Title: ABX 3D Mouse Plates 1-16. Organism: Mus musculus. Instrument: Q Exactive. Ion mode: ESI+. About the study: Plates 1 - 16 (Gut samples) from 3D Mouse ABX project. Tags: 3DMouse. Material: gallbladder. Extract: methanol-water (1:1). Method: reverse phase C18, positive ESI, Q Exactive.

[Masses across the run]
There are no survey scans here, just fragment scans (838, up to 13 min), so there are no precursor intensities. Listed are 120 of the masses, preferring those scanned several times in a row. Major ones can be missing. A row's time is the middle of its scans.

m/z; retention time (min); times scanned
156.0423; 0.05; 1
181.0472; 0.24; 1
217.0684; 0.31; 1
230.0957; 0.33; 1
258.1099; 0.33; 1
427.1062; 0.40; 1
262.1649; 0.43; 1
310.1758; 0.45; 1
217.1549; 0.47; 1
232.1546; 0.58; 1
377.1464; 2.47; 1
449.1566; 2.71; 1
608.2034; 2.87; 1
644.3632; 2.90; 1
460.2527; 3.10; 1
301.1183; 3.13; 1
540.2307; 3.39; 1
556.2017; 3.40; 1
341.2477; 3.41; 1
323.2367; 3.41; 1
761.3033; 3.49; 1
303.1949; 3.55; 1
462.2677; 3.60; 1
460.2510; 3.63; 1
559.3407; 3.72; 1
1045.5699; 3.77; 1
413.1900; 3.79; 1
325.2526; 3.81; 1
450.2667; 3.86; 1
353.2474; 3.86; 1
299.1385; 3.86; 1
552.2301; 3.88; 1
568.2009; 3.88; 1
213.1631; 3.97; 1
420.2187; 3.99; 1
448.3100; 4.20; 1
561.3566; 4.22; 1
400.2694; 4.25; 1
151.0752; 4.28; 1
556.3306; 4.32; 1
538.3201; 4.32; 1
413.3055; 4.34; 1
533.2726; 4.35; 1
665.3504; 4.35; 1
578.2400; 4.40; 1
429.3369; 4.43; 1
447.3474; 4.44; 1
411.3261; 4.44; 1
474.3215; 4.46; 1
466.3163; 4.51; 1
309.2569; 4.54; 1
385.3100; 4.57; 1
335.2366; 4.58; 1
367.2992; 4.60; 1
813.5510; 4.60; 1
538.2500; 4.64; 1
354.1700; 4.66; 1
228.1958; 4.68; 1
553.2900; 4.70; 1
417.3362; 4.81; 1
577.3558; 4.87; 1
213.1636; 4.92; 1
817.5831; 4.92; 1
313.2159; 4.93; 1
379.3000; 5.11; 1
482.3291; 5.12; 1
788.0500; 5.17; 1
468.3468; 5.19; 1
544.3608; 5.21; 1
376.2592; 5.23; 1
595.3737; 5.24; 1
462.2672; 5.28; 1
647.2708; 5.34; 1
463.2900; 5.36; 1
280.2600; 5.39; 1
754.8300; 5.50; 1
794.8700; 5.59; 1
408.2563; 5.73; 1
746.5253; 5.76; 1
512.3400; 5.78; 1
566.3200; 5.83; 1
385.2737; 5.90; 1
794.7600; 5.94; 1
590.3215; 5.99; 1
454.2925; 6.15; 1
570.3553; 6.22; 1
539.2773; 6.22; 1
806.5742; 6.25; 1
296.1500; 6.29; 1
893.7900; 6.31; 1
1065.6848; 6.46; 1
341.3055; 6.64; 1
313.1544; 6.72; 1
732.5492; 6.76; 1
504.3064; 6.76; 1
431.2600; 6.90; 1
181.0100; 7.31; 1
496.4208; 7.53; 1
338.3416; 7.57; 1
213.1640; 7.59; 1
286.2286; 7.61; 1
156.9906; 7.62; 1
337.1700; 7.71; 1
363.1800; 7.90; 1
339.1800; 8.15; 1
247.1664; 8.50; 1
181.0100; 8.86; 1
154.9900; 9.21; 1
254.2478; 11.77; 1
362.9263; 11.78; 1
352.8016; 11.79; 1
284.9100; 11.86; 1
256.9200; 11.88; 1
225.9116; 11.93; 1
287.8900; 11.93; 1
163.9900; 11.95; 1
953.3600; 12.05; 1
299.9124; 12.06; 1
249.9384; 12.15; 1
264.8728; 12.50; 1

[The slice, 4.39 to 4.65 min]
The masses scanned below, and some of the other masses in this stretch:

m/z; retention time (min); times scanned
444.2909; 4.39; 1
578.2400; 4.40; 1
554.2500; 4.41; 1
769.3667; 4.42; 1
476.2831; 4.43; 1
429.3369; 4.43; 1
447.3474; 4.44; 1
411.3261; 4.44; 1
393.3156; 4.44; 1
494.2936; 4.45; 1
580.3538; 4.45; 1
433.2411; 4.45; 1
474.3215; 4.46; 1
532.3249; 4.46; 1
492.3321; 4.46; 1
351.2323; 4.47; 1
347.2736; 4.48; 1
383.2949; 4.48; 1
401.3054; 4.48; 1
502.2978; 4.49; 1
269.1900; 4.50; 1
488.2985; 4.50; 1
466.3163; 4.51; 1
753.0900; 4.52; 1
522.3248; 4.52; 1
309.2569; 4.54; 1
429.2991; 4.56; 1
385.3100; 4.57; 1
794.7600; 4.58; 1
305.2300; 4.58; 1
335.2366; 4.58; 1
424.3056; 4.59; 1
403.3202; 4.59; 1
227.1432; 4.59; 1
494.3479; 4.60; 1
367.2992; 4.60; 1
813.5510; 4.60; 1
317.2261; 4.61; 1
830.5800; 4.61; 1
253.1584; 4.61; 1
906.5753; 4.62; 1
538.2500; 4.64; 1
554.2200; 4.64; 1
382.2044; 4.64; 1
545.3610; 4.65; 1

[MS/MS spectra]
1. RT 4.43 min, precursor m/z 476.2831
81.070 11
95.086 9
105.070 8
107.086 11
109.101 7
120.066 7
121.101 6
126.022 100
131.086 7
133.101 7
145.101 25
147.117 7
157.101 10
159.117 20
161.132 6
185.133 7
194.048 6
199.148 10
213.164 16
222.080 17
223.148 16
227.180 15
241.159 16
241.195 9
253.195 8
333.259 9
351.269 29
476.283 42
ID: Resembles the [M+H-2H2O]+ spectrum of (((7a,12b)-7,12-dihydroxy-24-oxocholan-24-yl)amino)ethanesulfonic acid (CC(CCC(=O)NCCS(=O)(=O)O)C1CCC2C3C(O)CC4CCCCC4(C)C3CC(O)C12C, m/z 464.2829); the precursor differs by +C. 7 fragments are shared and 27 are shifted. That gives C27H42NO4S+. The scaffold is a hypothesis.
Annotated peaks:
m/z 81.070 C6H9+
m/z 95.086 C7H11+
m/z 105.070 C8H9+
m/z 107.086 C8H11+
m/z 109.101 C8H13+
m/z 121.101 C9H13+
m/z 126.022 C2H8NO3S+
m/z 131.086 C10H11+
m/z 133.101 C10H13+
m/z 145.101 C11H13+
m/z 147.117 C11H15+
m/z 157.101 C12H13+
m/z 159.117 C12H15+
m/z 161.132 C12H17+
m/z 185.133 C14H17+
m/z 199.148 C15H19+
m/z 213.164 C16H21+
m/z 223.148 C17H19+
m/z 227.180 C17H23+
m/z 241.159 C17H21O+
m/z 241.195 C18H25+
m/z 333.259 C25H33+
m/z 351.269 C25H35O+
m/z 476.283 precursor

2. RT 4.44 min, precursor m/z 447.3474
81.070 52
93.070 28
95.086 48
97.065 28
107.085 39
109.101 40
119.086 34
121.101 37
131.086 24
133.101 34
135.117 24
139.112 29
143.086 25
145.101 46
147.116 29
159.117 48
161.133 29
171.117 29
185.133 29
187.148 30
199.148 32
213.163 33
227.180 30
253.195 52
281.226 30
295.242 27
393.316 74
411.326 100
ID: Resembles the [M+H-2H2O]+ spectrum of a known compound (CC(CCC(O)CCO)C1CCC2C3C(O)CC4CC(O)CCC4(C)C3CC(O)C12C, m/z 403.3207); the precursor differs by +C2H4O. 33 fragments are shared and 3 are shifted. Ion formula C28H47O4+. The scaffold is a hypothesis.
Annotated peaks:
m/z 95.086 C7H11+
m/z 107.085 C8H11+
m/z 109.101 C8H13+
m/z 119.086 C9H11+
m/z 121.101 C9H13+
m/z 131.086 C10H11+
m/z 133.101 C10H13+
m/z 135.117 C10H15+
m/z 139.112 C9H15O+
m/z 143.086 C11H11+
m/z 145.101 C11H13+
m/z 147.116 C11H15+
m/z 159.117 C12H15+
m/z 161.133 C12H17+
m/z 171.117 C13H15+
m/z 185.133 C14H17+
m/z 187.148 C14H19+
m/z 199.148 C15H19+
m/z 213.163 C16H21+
m/z 227.180 C17H23+
m/z 393.316 C28H41O+ loss of 3 H2O
m/z 411.326 C28H43O2+ loss of 2 H2O

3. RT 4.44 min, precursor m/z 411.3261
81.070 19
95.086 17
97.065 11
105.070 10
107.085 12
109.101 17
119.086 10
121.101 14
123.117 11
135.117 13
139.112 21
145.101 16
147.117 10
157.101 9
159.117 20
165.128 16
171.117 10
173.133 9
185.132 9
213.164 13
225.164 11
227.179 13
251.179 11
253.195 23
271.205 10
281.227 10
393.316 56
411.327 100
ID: Ion formula C28H43O2+; adduct and structure open. Estimated probability 0.98.
Annotated peaks:
m/z 81.070 C6H9+
m/z 95.086 C7H11+
m/z 97.065 C6H9O+
m/z 105.070 C8H9+
m/z 107.085 C8H11+
m/z 109.101 C8H13+
m/z 119.086 C9H11+
m/z 121.101 C9H13+
m/z 123.117 C9H15+
m/z 135.117 C10H15+
m/z 139.112 C9H15O+
m/z 145.101 C11H13+
m/z 147.117 C11H15+
m/z 157.101 C12H13+
m/z 159.117 C12H15+
m/z 165.128 C11H17O+
m/z 171.117 C13H15+
m/z 173.133 C13H17+
m/z 185.132 C14H17+
m/z 213.164 C16H21+
m/z 225.164 C17H21+
m/z 227.179 C17H23+
m/z 251.179 C19H23+
m/z 253.195 C19H25+
m/z 271.205 C19H27O+
m/z 281.227 C21H29+
m/z 393.316 C28H41O+ loss of H2O
m/z 411.327 precursor

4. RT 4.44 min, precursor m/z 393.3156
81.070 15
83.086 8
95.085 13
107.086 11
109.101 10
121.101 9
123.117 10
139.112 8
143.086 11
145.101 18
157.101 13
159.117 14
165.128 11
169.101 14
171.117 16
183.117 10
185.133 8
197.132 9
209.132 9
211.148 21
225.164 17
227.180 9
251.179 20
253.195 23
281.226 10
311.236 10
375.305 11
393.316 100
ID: Formula only (level 4): ion C28H41O+; adduct uncertain.
Annotated peaks:
m/z 81.070 C6H9+
m/z 83.086 C6H11+
m/z 95.085 C7H11+
m/z 107.086 C8H11+
m/z 109.101 C8H13+
m/z 121.101 C9H13+
m/z 123.117 C9H15+
m/z 139.112 C9H15O+
m/z 143.086 C11H11+
m/z 145.101 C11H13+
m/z 157.101 C12H13+
m/z 159.117 C12H15+
m/z 165.128 C11H17O+
m/z 169.101 C13H13+
m/z 171.117 C13H15+
m/z 183.117 C14H15+
m/z 185.133 C14H17+
m/z 197.132 C15H17+
m/z 209.132 C16H17+
m/z 211.148 C16H19+
m/z 225.164 C17H21+
m/z 227.180 C17H23+
m/z 251.179 C19H23+
m/z 253.195 C19H25+
m/z 281.226 C21H29+
m/z 311.236 C22H31O+ loss of C6H10
m/z 375.305 C28H39+ loss of H2O
m/z 393.316 precursor

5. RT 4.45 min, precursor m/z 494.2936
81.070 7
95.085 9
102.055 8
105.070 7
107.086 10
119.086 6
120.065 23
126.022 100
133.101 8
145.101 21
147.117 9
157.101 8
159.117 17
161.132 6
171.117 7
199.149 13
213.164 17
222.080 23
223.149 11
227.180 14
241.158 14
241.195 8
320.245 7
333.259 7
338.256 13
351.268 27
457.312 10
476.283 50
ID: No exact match. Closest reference: Taurocholic acid, CC(CCC(=O)NCCS(=O)(=O)O)C1CCC2C3C(O)CC4CC(O)CCC4(C)C3CC(O)C12C ([M+H-2H2O]+ 480.2778), shifted by +14.0157 (+CH2). (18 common, 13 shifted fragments) Ion formula C27H44NO5S+. Reads as one more CH2 (methylated form or homolog). The link is tentative.
Annotated peaks:
m/z 81.070 C6H9+
m/z 95.085 C7H11+
m/z 105.070 C8H9+
m/z 107.086 C8H11+
m/z 119.086 C9H11+
m/z 126.022 C2H8NO3S+
m/z 133.101 C10H13+
m/z 145.101 C11H13+
m/z 147.117 C11H15+
m/z 157.101 C12H13+
m/z 159.117 C12H15+
m/z 161.132 C12H17+
m/z 171.117 C13H15+
m/z 199.149 C15H19+
m/z 213.164 C16H21+
m/z 222.080 C8H16NO4S+
m/z 223.149 C17H19+
m/z 227.180 C17H23+
m/z 241.158 C17H21O+
m/z 241.195 C18H25+
m/z 333.259 C25H33+
m/z 351.268 C25H35O+
m/z 476.283 C27H42NO4S+ loss of H2O

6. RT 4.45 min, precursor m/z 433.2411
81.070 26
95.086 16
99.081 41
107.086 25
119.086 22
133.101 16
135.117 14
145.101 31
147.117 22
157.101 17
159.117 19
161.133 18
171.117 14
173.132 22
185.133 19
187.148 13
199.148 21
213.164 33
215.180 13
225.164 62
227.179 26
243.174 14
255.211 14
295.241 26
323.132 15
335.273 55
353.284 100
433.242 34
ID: Tentative formulas, best first: C25H37O4S+, score 0.90. If right, neutral C25H36O4S, [M+H]+. Under C25H37O4S+: assigned product ions: 353.284 C25H37O+, 335.273 C25H35+, 323.132 C17H23O4S+, 255.211 C19H27+, 243.174 C17H23O+, 227.179 C17H23+, 225.164 C17H21+, 215.180 C16H23+, 213.164 C16H21+, 199.148 C15H19+, 187.148 C14H19+, 185.133 C14H17+, 173.132 C13H17+, 171.117 C13H15+, 161.133 C12H17+, 159.117 C12H15+, 157.101 C12H13+, 147.117 C11H15+, 145.101 C11H13+, 135.117 C10H15+, 133.101 C10H13+, 119.086 C9H11+, 107.086 C8H11+, 99.081 C6H11O+, 95.086 C7H11+, 81.070 C6H9+. Precursor loses SO3 to 353.284.

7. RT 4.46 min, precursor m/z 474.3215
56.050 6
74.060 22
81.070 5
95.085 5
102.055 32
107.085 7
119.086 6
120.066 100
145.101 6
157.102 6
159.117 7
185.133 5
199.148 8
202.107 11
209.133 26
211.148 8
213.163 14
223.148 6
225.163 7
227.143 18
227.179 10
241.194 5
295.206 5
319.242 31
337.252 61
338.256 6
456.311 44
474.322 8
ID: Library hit: Thr-CA; C28H47NO7; [M+H-2H2O]+; CC(O)C(NC(=O)CCC(C)C1CCC2C3C(O)CC4CC(O)CCC4(C)C3CC(O)C12C)C(=O)O. The isomer Thr-bMCA (CC(O)C(NC(=O)CCC(C)C1CCC2C3C(O)C(O)C4CC(O)CCC4(C)C3CCC12C)C(=O)O) fits about as well.
Annotated peaks:
m/z 81.070 C6H9+
m/z 95.085 C7H11+
m/z 102.055 C4H8NO2+
m/z 107.085 C8H11+
m/z 120.066 C4H10NO3+
m/z 145.101 C11H13+
m/z 157.102 C12H13+
m/z 159.117 C12H15+
m/z 185.133 C14H17+
m/z 199.148 C15H19+
m/z 202.107 C9H16NO4+
m/z 209.133 C16H17+
m/z 211.148 C16H19+
m/z 213.163 C16H21+
m/z 223.148 C17H19+
m/z 225.163 C17H21+
m/z 227.143 C16H19O+
m/z 227.179 C17H23+
m/z 295.206 C21H27O+
m/z 337.252 C24H33O+
m/z 456.311 C28H42NO4+ loss of H2O
m/z 474.322 precursor

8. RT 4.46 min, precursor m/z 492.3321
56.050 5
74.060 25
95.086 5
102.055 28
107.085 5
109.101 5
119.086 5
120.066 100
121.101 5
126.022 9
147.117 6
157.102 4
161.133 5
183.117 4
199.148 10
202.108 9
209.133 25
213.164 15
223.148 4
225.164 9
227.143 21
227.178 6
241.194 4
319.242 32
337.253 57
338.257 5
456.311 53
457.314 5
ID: Comes out with scan 7, and the two masses fit one molecule, C28H47NO7, as [M+H-2H2O]+ there and [M+H-H2O]+ here. The ion is then C28H46NO6+.
Annotated peaks:
m/z 56.050 C3H6N+
m/z 74.060 C3H8NO+
m/z 95.086 C7H11+
m/z 102.055 C4H8NO2+
m/z 107.085 C8H11+
m/z 109.101 C8H13+
m/z 119.086 C9H11+
m/z 120.066 C4H10NO3+
m/z 121.101 C9H13+
m/z 147.117 C11H15+
m/z 157.102 C12H13+
m/z 161.133 C12H17+
m/z 183.117 C14H15+
m/z 199.148 C15H19+
m/z 202.108 C9H16NO4+
m/z 209.133 C16H17+
m/z 213.164 C16H21+
m/z 223.148 C17H19+
m/z 225.164 C17H21+
m/z 227.143 C16H19O+
m/z 241.194 C18H25+
m/z 456.311 C28H42NO4+ loss of 2 H2O

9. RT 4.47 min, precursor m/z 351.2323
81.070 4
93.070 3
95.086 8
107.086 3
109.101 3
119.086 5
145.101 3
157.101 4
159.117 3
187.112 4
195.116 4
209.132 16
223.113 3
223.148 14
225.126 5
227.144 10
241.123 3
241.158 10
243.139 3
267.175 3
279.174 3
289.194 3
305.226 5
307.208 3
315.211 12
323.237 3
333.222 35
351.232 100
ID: Best ion formula, uncertain: C24H31O2+. This ion alone may not settle the call. Estimated probability 0.67.
Annotated peaks:
m/z 81.070 C6H9+
m/z 93.070 C7H9+
m/z 95.086 C7H11+
m/z 107.086 C8H11+
m/z 109.101 C8H13+
m/z 119.086 C9H11+
m/z 145.101 C11H13+
m/z 157.101 C12H13+
m/z 159.117 C12H15+
m/z 187.112 C13H15O+
m/z 195.116 C15H15+
m/z 209.132 C16H17+
m/z 223.148 C17H19+
m/z 227.144 C16H19O+
m/z 241.123 C16H17O2+
m/z 241.158 C17H21O+
m/z 243.139 C16H19O2+
m/z 267.175 C19H23O+ loss of C5H8O
m/z 279.174 C20H23O+ loss of C4H8O
m/z 289.194 C22H25+ loss of C2H6O2
m/z 305.226 C23H29+ loss of CH2O2
m/z 315.211 C24H27+ loss of 2 H2O
m/z 323.237 C23H31O+ loss of CO
m/z 333.222 C24H29O+ loss of H2O
m/z 351.232 precursor

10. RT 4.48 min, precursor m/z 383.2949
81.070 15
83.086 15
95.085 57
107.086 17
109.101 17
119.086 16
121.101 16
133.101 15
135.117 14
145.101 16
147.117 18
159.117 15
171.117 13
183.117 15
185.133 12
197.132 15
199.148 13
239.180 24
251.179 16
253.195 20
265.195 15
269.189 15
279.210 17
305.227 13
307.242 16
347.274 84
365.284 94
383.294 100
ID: Ion formula C26H39O2+; adduct and structure open. Estimated probability 0.99.
Annotated peaks:
m/z 81.070 C6H9+
m/z 83.086 C6H11+
m/z 95.085 C7H11+
m/z 107.086 C8H11+
m/z 109.101 C8H13+
m/z 119.086 C9H11+
m/z 121.101 C9H13+
m/z 133.101 C10H13+
m/z 135.117 C10H15+
m/z 145.101 C11H13+
m/z 147.117 C11H15+
m/z 159.117 C12H15+
m/z 171.117 C13H15+
m/z 183.117 C14H15+
m/z 185.133 C14H17+
m/z 197.132 C15H17+
m/z 199.148 C15H19+
m/z 239.180 C18H23+
m/z 251.179 C19H23+
m/z 253.195 C19H25+
m/z 265.195 C20H25+
m/z 269.189 C19H25O+
m/z 279.210 C21H27+
m/z 305.227 C23H29+
m/z 307.242 C23H31+ loss of C3H8O2
m/z 347.274 C26H35+ loss of 2 H2O
m/z 365.284 C26H37O+ loss of H2O
m/z 383.294 precursor

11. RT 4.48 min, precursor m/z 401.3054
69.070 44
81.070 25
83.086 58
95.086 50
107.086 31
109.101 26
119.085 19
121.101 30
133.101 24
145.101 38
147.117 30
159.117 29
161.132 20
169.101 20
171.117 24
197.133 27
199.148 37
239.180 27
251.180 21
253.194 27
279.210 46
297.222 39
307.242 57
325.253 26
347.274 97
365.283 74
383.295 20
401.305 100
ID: Ion formula C26H41O3+; adduct and structure open. Estimated probability 1.00. Likely class: Steroids and steroid derivatives.
Annotated peaks:
m/z 69.070 C5H9+
m/z 81.070 C6H9+
m/z 83.086 C6H11+
m/z 95.086 C7H11+
m/z 107.086 C8H11+
m/z 109.101 C8H13+
m/z 119.085 C9H11+
m/z 121.101 C9H13+
m/z 133.101 C10H13+
m/z 145.101 C11H13+
m/z 147.117 C11H15+
m/z 159.117 C12H15+
m/z 161.132 C12H17+
m/z 169.101 C13H13+
m/z 171.117 C13H15+
m/z 197.133 C15H17+
m/z 199.148 C15H19+
m/z 239.180 C18H23+
m/z 297.222 C21H29O+
m/z 307.242 C23H31+
m/z 325.253 C23H33O+ loss of C3H8O2
m/z 347.274 C26H35+ loss of 3 H2O
m/z 365.283 C26H37O+ loss of 2 H2O
m/z 383.295 C26H39O2+ loss of H2O
m/z 401.305 precursor

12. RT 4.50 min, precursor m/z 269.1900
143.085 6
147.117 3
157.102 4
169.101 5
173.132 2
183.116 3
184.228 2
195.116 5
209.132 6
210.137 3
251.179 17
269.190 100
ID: Ion formula C19H25O+; adduct and structure open. Estimated probability 0.99.
Annotated peaks:
m/z 143.085 C11H11+
m/z 147.117 C11H15+
m/z 157.102 C12H13+
m/z 169.101 C13H13+
m/z 173.132 C13H17+ loss of C6H8O
m/z 183.116 C14H15+ loss of C5H10O
m/z 195.116 C15H15+ loss of C4H10O
m/z 209.132 C16H17+ loss of C3H8O
m/z 251.179 C19H23+ loss of H2O
m/z 269.190 precursor

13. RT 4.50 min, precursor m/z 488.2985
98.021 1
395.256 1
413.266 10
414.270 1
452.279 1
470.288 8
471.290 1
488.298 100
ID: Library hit: glycocholic acid; C26H43NO6; [M+Na]+; N(CC(=O)O)C(=O)CCC(C)C1CCC2C3C(O)CC4CC(O)CCC4(C)C3CC(O)C12C.
Annotated peaks:
m/z 98.021 C2H5NNaO2+
m/z 395.256 C24H36NaO3+ loss of C2H7NO3
m/z 413.266 C24H38NaO4+ loss of C2H5NO2
m/z 470.288 C26H41NNaO5+ loss of H2O
m/z 488.298 precursor

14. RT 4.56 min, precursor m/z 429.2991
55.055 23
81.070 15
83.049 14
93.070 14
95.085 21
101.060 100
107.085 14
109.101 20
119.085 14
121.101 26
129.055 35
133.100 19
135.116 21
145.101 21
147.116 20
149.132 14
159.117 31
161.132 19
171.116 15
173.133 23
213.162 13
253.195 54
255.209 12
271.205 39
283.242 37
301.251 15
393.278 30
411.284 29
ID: Ion formula C27H41O4+; adduct and structure open. Estimated probability 0.98.
Annotated peaks:
m/z 55.055 C4H7+
m/z 81.070 C6H9+
m/z 83.049 C5H7O+
m/z 93.070 C7H9+
m/z 95.085 C7H11+
m/z 101.060 C5H9O2+
m/z 107.085 C8H11+
m/z 109.101 C8H13+
m/z 119.085 C9H11+
m/z 121.101 C9H13+
m/z 129.055 C6H9O3+
m/z 133.100 C10H13+
m/z 135.116 C10H15+
m/z 145.101 C11H13+
m/z 149.132 C11H17+
m/z 159.117 C12H15+
m/z 173.133 C13H17+
m/z 253.195 C19H25+
m/z 271.205 C19H27O+
m/z 283.242 C21H31+
m/z 393.278 C27H37O2+ loss of 2 H2O

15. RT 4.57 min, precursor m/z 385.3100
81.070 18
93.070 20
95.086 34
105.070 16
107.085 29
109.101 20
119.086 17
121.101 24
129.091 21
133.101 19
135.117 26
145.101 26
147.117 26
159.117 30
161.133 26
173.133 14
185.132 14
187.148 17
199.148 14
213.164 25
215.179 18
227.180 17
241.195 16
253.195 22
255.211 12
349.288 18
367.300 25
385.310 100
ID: Level 3: related to the [M+H-H2O]+ ion of 24-oxocholesterol (LMST01010133), CC(C)C(=O)CCC(C)C1CCC2C3CC=C4CC(O)CCC4(C)C3CCC12C, with +O -CH2 (+1.9793 Da). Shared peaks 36, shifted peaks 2. Ion formula C26H41O2+. The formula is firmer than the structure.
Annotated peaks:
m/z 81.070 C6H9+
m/z 93.070 C7H9+
m/z 95.086 C7H11+
m/z 105.070 C8H9+
m/z 107.085 C8H11+
m/z 109.101 C8H13+
m/z 119.086 C9H11+
m/z 121.101 C9H13+
m/z 129.091 C7H13O2+
m/z 133.101 C10H13+
m/z 135.117 C10H15+
m/z 145.101 C11H13+
m/z 147.117 C11H15+
m/z 159.117 C12H15+
m/z 161.133 C12H17+
m/z 173.133 C13H17+
m/z 185.132 C14H17+
m/z 187.148 C14H19+
m/z 199.148 C15H19+
m/z 213.164 C16H21+
m/z 215.179 C16H23+
m/z 253.195 C19H25+
m/z 255.211 C19H27+
m/z 367.300 C26H39O+ loss of H2O
m/z 385.310 precursor

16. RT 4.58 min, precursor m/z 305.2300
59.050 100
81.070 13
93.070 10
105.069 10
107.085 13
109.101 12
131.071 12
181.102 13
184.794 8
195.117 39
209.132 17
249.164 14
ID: Fragments with one fitting formula: 109.101 C8H13+, 107.085 C8H11+, 105.069 C8H9+, 93.070 C7H9+, 81.070 C6H9+, 59.050 C3H7O+.

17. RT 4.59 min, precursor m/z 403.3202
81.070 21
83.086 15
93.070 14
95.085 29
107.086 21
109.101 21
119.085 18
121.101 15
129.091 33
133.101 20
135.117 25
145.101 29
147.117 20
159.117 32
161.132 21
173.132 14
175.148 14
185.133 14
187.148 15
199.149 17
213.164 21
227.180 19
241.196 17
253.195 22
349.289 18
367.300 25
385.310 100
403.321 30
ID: Ion formula C26H43O3+; adduct and structure open. Estimated probability 1.00. Likely class: Steroids and steroid derivatives.
Annotated peaks:
m/z 81.070 C6H9+
m/z 83.086 C6H11+
m/z 93.070 C7H9+
m/z 95.085 C7H11+
m/z 107.086 C8H11+
m/z 109.101 C8H13+
m/z 119.085 C9H11+
m/z 121.101 C9H13+
m/z 129.091 C7H13O2+
m/z 133.101 C10H13+
m/z 135.117 C10H15+
m/z 145.101 C11H13+
m/z 147.117 C11H15+
m/z 159.117 C12H15+
m/z 161.132 C12H17+
m/z 173.132 C13H17+
m/z 175.148 C13H19+
m/z 185.133 C14H17+
m/z 187.148 C14H19+
m/z 199.149 C15H19+
m/z 213.164 C16H21+
m/z 227.180 C17H23+
m/z 349.289 C26H37+ loss of 3 H2O
m/z 367.300 C26H39O+ loss of 2 H2O
m/z 385.310 C26H41O2+ loss of H2O
m/z 403.321 precursor

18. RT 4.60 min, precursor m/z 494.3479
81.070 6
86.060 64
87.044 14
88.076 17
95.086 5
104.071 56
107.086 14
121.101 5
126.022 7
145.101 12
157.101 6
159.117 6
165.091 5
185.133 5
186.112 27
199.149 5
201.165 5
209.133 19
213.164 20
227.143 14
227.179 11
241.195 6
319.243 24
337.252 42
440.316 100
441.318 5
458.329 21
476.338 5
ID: Likely formula C28H47NO6 ([M+H]+, ion C28H48NO6+). Estimated probability 0.95. Likely class: Steroids and steroid derivatives.
Annotated peaks:
m/z 81.070 C6H9+
m/z 86.060 C4H8NO+
m/z 87.044 C4H7O2+
m/z 88.076 C4H10NO+
m/z 95.086 C7H11+
m/z 104.071 C4H10NO2+
m/z 107.086 C8H11+
m/z 121.101 C9H13+
m/z 145.101 C11H13+
m/z 157.101 C12H13+
m/z 159.117 C12H15+
m/z 165.091 C10H13O2+
m/z 185.133 C14H17+
m/z 186.112 C9H16NO3+
m/z 199.149 C15H19+
m/z 201.165 C15H21+
m/z 209.133 C16H17+
m/z 213.164 C16H21+
m/z 227.143 C16H19O+
m/z 227.179 C17H23+
m/z 241.195 C18H25+
m/z 440.316 C28H42NO3+ loss of 3 H2O
m/z 476.338 C28H46NO5+ loss of H2O

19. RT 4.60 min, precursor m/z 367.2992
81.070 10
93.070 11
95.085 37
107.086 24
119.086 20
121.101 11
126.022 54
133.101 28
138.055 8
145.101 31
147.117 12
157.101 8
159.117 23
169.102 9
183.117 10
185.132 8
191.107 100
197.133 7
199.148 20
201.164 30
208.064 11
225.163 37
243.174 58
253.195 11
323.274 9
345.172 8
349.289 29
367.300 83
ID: Best ion formula, uncertain: C26H39O+. Estimated probability 0.53.
Annotated peaks:
m/z 81.070 C6H9+
m/z 93.070 C7H9+
m/z 95.085 C7H11+
m/z 107.086 C8H11+
m/z 119.086 C9H11+
m/z 121.101 C9H13+
m/z 133.101 C10H13+
m/z 145.101 C11H13+
m/z 147.117 C11H15+
m/z 157.101 C12H13+
m/z 159.117 C12H15+
m/z 169.102 C13H13+
m/z 183.117 C14H15+
m/z 185.132 C14H17+
m/z 197.133 C15H17+
m/z 199.148 C15H19+
m/z 201.164 C15H21+
m/z 225.163 C17H21+
m/z 243.174 C17H23O+
m/z 253.195 C19H25+
m/z 323.274 C24H35+ loss of C2H4O
m/z 349.289 C26H37+ loss of H2O
m/z 367.300 precursor

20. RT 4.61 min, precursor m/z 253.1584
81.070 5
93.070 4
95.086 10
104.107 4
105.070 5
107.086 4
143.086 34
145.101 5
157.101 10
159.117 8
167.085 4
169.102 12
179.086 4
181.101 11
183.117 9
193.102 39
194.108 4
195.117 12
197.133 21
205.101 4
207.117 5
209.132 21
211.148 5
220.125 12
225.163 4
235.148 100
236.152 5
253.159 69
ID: Ion formula C18H21O+; adduct and structure open. Estimated probability 0.99.
Annotated peaks:
m/z 81.070 C6H9+
m/z 95.086 C7H11+
m/z 105.070 C8H9+
m/z 143.086 C11H11+
m/z 145.101 C11H13+
m/z 157.101 C12H13+ loss of C6H8O
m/z 159.117 C12H15+ loss of C6H6O
m/z 167.085 C13H11+ loss of C5H10O
m/z 169.102 C13H13+ loss of C5H8O
m/z 179.086 C14H11+ loss of C4H10O
m/z 181.101 C14H13+ loss of C4H8O
m/z 183.117 C14H15+ loss of C4H6O
m/z 193.102 C15H13+ loss of C3H8O
m/z 195.117 C15H15+ loss of C3H6O
m/z 197.133 C15H17+ loss of C3H4O
m/z 207.117 C16H15+ loss of C2H6O
m/z 209.132 C16H17+ loss of C2H4O
m/z 211.148 C16H19+ loss of C2H2O
m/z 220.125 C17H16+•
m/z 235.148 C18H19+ loss of H2O
m/z 253.159 precursor

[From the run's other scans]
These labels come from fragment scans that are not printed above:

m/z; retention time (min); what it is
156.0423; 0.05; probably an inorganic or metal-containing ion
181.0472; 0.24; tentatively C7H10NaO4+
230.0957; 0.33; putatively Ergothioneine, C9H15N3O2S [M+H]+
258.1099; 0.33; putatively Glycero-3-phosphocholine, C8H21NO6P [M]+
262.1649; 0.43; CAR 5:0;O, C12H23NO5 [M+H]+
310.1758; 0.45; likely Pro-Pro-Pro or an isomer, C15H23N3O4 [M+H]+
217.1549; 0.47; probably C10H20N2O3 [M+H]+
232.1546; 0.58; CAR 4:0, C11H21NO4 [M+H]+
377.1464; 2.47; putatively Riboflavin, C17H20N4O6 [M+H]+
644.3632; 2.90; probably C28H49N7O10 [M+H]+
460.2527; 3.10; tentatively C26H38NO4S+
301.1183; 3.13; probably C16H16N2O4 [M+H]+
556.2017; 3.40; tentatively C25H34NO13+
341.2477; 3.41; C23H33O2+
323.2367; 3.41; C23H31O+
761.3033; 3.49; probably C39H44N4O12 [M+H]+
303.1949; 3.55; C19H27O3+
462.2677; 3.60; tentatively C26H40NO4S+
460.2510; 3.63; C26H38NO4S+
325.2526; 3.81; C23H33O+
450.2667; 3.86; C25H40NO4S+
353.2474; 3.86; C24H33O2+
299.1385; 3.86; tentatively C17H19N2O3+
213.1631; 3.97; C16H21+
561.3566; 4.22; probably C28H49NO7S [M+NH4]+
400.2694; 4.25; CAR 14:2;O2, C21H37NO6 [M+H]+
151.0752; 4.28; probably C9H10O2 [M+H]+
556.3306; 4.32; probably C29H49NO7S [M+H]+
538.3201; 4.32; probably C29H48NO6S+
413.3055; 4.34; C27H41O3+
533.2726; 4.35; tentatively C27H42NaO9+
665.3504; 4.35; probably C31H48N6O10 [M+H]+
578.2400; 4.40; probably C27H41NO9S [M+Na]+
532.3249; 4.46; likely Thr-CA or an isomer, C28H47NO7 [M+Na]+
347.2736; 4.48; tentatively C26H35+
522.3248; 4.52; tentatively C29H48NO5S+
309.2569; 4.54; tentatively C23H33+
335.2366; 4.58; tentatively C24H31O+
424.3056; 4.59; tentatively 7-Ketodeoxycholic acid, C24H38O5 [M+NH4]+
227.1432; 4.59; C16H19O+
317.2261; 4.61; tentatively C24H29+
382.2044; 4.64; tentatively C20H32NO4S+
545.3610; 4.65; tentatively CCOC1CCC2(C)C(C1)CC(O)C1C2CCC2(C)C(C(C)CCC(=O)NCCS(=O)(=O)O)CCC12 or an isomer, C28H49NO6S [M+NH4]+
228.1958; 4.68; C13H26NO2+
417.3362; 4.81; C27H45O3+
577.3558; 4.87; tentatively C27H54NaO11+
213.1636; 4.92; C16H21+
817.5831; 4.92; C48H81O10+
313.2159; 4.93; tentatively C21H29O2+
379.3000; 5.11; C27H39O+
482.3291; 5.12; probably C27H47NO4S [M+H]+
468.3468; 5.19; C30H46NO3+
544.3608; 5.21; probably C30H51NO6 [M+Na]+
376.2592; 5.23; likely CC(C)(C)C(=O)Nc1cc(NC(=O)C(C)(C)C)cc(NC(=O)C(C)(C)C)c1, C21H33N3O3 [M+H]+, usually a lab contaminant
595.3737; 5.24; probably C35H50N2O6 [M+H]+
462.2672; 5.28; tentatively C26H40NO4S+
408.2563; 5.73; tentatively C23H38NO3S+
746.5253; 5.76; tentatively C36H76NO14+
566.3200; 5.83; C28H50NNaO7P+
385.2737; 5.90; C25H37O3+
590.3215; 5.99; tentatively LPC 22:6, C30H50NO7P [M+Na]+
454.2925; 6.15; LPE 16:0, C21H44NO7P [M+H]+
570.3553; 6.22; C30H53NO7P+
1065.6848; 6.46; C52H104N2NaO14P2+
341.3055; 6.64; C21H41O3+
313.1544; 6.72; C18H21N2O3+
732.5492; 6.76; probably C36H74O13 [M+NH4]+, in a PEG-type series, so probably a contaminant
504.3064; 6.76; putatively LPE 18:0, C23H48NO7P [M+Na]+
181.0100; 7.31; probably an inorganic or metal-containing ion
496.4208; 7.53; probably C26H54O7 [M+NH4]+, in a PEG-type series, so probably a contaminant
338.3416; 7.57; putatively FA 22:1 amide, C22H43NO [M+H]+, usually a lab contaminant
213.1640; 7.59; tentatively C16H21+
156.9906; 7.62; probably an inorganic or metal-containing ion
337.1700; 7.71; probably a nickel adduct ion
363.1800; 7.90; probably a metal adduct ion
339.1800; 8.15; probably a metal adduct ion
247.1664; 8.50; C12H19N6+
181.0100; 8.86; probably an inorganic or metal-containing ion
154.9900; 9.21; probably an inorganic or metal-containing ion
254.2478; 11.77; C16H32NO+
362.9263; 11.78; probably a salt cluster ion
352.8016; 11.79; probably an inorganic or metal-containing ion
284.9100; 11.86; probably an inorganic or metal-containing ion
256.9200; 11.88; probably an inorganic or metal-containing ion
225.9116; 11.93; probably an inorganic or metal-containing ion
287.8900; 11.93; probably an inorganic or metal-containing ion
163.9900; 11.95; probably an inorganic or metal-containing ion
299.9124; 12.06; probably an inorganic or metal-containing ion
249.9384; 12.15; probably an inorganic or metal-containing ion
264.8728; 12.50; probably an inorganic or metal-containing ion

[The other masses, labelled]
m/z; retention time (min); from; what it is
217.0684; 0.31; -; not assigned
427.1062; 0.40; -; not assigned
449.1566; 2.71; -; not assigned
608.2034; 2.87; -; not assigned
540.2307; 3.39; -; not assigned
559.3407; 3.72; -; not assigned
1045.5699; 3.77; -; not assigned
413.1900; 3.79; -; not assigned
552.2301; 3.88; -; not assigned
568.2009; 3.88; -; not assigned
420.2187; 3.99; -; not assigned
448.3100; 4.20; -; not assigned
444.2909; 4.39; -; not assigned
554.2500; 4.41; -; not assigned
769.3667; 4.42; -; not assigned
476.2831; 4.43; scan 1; C27H42NO4S+
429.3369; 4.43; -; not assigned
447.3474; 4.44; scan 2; C28H47O4+
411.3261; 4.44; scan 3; C28H43O2+
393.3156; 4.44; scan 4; C28H41O+
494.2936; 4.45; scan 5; C27H44NO5S+
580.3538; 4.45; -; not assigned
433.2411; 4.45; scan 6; not assigned
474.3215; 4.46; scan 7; putatively Thr-CA or an isomer, C28H47NO7 [M+H-2H2O]+
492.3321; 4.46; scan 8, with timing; probably [M+H-H2O]+ of the molecule that gives 474.3215 (putatively Thr-CA or an isomer)
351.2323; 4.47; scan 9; tentatively C24H31O2+
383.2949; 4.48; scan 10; C26H39O2+
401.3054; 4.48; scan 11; C26H41O3+
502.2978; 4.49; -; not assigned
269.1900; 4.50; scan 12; C19H25O+
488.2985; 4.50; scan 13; putatively glycocholic acid, C26H43NO6 [M+Na]+
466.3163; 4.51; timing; probably [M+H]+ of the molecule that gives 488.2985 (putatively glycocholic acid)
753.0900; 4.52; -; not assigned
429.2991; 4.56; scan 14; C27H41O4+
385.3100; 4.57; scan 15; C26H41O2+
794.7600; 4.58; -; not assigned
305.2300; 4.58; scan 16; not assigned
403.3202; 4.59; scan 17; C26H43O3+
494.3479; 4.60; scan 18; probably C28H47NO6 [M+H]+
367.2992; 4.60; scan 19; tentatively C26H39O+
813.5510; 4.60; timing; probably [2M+H]+ of the molecule that gives 424.3056 (tentatively 7-Ketodeoxycholic acid)
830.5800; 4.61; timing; probably [2M+NH4]+ of the molecule that gives 424.3056 (tentatively 7-Ketodeoxycholic acid)
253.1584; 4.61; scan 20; C18H21O+
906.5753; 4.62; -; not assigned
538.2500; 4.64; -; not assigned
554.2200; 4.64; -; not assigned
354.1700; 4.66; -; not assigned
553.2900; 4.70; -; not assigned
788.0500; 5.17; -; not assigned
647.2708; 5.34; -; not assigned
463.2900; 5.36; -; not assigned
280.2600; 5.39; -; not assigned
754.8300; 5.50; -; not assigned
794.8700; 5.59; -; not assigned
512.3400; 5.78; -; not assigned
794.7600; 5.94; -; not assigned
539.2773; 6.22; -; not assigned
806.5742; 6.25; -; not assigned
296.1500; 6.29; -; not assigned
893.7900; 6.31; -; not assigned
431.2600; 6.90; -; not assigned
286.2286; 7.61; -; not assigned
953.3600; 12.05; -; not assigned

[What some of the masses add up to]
- At 4.46 min, 2 masses probably come from one molecule, putatively Thr-CA or an isomer (C28H47NO7): 474.3215 [M+H-2H2O]+ and 492.3321 [M+H-H2O]+.
- At 4.50 min, 2 masses probably come from one molecule, putatively glycocholic acid (C26H43NO6): 488.2985 [M+Na]+ and 466.3163 [M+H]+.
- At 4.59 min, 3 masses probably come from one molecule, tentatively 7-Ketodeoxycholic acid (C24H38O5): 424.3056 [M+NH4]+, 813.5510 [2M+H]+ and 830.5800 [2M+NH4]+.